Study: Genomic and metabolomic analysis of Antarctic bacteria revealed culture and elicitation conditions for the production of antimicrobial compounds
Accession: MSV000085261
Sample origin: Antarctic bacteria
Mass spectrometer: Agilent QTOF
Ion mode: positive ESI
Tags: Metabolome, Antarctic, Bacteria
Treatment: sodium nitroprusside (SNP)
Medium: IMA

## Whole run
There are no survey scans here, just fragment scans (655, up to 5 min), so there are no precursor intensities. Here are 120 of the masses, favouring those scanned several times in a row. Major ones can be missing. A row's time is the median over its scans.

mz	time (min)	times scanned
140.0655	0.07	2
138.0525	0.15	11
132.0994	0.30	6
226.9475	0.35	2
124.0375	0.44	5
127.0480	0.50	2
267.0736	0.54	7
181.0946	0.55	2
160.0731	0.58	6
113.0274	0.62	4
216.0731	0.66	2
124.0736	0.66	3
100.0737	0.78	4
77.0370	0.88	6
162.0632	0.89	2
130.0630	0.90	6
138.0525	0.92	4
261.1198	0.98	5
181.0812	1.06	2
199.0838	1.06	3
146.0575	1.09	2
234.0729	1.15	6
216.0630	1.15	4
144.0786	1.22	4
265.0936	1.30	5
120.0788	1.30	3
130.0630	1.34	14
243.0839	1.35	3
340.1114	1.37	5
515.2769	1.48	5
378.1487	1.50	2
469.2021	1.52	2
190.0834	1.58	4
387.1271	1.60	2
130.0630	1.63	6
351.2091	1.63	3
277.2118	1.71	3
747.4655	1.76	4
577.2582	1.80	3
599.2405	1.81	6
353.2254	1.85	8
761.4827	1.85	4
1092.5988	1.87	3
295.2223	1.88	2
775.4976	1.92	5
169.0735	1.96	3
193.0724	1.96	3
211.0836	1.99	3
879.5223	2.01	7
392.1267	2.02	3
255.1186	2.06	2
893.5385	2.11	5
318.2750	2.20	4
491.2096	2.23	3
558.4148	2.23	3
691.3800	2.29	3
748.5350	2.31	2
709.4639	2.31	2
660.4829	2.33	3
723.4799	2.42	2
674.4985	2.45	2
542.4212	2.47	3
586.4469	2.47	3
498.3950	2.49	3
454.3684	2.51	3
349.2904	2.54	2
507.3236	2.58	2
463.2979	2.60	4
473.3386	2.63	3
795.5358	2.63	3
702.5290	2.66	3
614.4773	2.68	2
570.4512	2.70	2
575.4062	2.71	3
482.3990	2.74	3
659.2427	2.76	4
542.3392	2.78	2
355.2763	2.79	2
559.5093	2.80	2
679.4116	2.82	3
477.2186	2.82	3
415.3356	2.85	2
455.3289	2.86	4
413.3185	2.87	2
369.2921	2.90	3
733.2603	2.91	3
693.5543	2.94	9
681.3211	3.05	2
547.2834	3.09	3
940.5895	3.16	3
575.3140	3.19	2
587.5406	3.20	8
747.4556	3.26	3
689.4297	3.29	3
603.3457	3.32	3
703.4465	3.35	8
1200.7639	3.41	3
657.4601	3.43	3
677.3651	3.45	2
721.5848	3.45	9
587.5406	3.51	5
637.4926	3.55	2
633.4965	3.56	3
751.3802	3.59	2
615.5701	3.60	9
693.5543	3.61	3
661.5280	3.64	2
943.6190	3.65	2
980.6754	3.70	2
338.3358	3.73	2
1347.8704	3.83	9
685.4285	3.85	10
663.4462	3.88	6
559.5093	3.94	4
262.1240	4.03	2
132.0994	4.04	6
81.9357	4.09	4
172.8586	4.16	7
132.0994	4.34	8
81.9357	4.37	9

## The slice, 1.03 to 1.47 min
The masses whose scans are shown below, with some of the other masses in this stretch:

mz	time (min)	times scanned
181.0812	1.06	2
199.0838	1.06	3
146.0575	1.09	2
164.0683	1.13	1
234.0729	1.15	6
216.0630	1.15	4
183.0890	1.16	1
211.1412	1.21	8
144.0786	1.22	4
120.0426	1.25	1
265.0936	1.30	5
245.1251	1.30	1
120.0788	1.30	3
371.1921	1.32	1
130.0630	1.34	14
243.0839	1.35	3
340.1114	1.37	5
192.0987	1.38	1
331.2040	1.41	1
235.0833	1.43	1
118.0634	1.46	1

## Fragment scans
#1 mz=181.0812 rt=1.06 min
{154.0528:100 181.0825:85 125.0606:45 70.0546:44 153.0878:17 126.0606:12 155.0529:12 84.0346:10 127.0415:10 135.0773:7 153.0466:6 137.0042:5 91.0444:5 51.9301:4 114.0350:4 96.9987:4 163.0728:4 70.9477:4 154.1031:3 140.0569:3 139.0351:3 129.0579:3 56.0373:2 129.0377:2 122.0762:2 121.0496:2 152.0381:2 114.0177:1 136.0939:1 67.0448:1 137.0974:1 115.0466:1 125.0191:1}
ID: Precursor loses CO to 153.0878. No confident formula. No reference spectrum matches.

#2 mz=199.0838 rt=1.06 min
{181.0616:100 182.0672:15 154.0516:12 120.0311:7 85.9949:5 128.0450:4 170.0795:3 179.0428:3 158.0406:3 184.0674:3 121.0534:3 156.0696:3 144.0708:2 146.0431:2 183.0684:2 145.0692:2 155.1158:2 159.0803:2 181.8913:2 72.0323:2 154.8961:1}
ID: Tentative composition C12H11N2O+. This scan alone may not settle the call. Some main peaks are unassigned, so the spectrum may be mixed.

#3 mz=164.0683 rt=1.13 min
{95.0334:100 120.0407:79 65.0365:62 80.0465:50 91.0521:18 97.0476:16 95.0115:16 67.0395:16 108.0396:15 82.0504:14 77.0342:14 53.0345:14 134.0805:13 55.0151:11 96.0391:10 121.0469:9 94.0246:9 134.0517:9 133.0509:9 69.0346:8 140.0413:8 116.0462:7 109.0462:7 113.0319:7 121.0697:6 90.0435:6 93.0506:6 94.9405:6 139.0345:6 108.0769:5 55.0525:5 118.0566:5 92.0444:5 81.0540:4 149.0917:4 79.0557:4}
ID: Ion formula C9H10NO2+; adduct and structure open. This scan alone may not settle the call. Some main peaks are unassigned, so the spectrum may be mixed.

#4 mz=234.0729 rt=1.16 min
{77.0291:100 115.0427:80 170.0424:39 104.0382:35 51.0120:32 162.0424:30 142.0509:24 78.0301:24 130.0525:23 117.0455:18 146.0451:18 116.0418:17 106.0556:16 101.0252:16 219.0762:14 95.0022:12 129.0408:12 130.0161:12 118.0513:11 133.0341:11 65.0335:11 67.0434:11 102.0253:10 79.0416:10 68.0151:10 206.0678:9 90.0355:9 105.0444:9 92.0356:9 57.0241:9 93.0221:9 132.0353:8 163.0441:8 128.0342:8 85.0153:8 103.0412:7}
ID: Tentative composition C12H12NO4+. This scan alone may not settle the call. Some main peaks are unassigned, so the spectrum may be mixed.

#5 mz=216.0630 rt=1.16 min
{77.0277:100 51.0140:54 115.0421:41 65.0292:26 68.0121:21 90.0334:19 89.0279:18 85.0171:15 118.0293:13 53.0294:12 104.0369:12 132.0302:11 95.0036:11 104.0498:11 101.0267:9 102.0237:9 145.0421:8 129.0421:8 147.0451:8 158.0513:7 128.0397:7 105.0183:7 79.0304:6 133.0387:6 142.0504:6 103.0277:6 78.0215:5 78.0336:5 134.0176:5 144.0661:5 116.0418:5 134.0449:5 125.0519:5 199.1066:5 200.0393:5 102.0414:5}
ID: Ion formula C12H10NO3+; adduct and structure open. This scan alone may not settle the call. Some main peaks are unassigned, so the spectrum may be mixed.

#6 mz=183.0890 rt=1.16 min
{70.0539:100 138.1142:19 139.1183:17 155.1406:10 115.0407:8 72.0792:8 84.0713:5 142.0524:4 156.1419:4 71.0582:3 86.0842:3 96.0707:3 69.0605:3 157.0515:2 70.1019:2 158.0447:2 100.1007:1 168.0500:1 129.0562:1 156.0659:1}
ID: [M+H]+ of C12H10N2; best candidate, uncertain: Harman, Cc1nccc2c1[nH]c1ccccc12. This scan alone may not settle the call.
Structure candidates for C12H10N2 [M+H]+, most likely first: 0.52 Harman, Cc1nccc2c1[nH]c1ccccc12; 0.05 Marinoquinoline A, Cc1nc2ccccc2c2cc[nH]c12; 0.03 Cc1[nH]ccc2c3ccccc3nc1-2 (in silico); 0.40 not listed

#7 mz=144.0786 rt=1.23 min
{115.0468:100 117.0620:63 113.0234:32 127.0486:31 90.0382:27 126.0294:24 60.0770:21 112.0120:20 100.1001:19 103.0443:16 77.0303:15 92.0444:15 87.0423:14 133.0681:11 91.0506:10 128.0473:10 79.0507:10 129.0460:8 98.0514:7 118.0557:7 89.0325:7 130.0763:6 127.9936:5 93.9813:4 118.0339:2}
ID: No confident formula. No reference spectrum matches.

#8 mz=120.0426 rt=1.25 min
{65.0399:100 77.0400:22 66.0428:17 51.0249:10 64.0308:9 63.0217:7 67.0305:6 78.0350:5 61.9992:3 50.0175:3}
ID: Ion formula C7H6NO+; adduct and structure open. This scan alone may not settle the call.
Peak formulas, by exact mass: 63.0217 C5H3+ (loss of C2H3NO); 65.0399 C5H5+ (loss of C2HNO); 78.0350 C5H4N+ (loss of C2H2O)

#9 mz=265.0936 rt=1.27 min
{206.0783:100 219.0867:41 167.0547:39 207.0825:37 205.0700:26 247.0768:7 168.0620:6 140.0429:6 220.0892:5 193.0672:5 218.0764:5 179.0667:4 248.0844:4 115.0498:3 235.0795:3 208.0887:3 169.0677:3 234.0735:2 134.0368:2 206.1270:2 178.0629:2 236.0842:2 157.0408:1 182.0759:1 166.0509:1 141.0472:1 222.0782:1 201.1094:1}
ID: Tentative composition C16H13N2O2+. This scan alone may not settle the call. Some main peaks are unassigned, so the spectrum may be mixed.

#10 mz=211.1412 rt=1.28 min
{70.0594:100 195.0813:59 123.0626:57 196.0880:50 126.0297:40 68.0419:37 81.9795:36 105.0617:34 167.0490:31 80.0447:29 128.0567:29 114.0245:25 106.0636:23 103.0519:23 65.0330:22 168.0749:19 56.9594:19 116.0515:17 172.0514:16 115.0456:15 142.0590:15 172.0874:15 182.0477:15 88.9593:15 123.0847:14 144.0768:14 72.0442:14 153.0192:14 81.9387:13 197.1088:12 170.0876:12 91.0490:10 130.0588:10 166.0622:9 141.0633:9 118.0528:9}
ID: Tentative composition C11H19N2O2+. This scan alone may not settle the call. Some main peaks are unassigned, so the spectrum may be mixed.

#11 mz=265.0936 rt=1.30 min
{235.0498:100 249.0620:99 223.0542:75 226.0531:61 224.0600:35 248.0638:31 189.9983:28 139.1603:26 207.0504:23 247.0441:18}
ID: Tentative composition C16H13N2O2+. This scan alone may not settle the call.

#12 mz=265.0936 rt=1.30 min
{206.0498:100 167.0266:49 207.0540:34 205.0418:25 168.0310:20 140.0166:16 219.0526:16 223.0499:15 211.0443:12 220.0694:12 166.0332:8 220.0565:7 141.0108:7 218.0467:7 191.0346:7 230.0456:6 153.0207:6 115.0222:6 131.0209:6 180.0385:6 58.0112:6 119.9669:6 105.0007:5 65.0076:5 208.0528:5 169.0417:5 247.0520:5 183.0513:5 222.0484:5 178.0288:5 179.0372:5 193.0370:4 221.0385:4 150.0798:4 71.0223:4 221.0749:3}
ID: Tentative composition C16H13N2O2+. This scan alone may not settle the call. Some main peaks are unassigned, so the spectrum may be mixed.

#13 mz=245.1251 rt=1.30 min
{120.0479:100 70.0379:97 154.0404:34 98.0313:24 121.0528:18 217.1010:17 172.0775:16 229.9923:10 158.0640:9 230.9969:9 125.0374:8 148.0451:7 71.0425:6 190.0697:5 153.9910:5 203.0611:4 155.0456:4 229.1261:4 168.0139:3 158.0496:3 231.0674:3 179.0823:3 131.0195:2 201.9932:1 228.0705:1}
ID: Tentative composition C14H17N2O2+. This scan alone may not settle the call. Some main peaks are unassigned, so the spectrum may be mixed.

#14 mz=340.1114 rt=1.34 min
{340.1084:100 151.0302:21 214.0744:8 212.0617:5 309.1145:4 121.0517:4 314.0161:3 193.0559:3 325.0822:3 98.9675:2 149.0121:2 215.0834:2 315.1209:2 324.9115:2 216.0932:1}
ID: No confident formula. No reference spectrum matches.

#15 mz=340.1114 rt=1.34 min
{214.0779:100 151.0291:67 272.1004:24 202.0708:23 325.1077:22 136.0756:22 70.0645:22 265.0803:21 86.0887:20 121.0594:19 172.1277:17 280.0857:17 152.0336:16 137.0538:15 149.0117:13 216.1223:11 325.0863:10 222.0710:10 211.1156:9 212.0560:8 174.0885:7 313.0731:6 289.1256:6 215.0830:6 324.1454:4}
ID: Precursor loses C2H5NO2 to 265.0803. Small ions: 70.0645 C4H8N+. Formula candidates: C15H19FN3O3S+ 0.46; C14H18N3O7+ 0.21. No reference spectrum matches.

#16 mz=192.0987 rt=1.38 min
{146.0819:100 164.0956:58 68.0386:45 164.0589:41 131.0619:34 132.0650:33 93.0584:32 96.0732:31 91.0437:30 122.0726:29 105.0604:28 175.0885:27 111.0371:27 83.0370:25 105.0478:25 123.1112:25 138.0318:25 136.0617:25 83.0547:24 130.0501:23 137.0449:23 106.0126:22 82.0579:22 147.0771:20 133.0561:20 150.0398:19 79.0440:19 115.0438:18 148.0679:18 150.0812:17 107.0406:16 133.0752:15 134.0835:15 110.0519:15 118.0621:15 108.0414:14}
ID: Precursor loses CH3NO to 147.0771. Small ions: 132.0650 C5H10NO3+. No confident formula. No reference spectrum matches.

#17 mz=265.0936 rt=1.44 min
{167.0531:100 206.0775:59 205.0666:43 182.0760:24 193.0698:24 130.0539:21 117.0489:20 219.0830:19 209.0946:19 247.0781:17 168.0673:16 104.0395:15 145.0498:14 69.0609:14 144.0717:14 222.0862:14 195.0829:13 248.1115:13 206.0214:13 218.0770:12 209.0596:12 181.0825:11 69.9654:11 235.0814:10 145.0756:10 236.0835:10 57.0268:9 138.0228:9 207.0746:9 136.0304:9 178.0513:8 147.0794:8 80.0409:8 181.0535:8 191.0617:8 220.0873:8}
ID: Tentative composition C16H13N2O2+. This scan alone may not settle the call. Some main peaks are unassigned, so the spectrum may be mixed.

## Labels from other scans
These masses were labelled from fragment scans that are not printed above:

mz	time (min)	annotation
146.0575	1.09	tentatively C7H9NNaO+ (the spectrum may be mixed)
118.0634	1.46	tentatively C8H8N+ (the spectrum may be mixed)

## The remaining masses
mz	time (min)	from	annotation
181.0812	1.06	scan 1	unknown
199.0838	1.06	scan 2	tentatively C12H11N2O+ (the spectrum may be mixed)
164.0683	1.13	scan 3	probably C9H10NO2+ (the spectrum may be mixed)
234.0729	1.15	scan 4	tentatively C12H12NO4+ (the spectrum may be mixed)
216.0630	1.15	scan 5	probably C12H10NO3+ (the spectrum may be mixed)
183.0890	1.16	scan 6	tentatively Harman, C12H10N2 [M+H]+
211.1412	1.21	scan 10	tentatively C11H19N2O2+ (the spectrum may be mixed)
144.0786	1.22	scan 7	unknown
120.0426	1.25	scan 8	probably C7H6NO+
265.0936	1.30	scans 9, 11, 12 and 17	tentatively C16H13N2O2+ (the spectrum may be mixed)
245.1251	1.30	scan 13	tentatively C14H17N2O2+ (the spectrum may be mixed)
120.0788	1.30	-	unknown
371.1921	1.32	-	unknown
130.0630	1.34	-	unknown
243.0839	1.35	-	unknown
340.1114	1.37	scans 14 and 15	unknown
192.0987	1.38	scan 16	unknown
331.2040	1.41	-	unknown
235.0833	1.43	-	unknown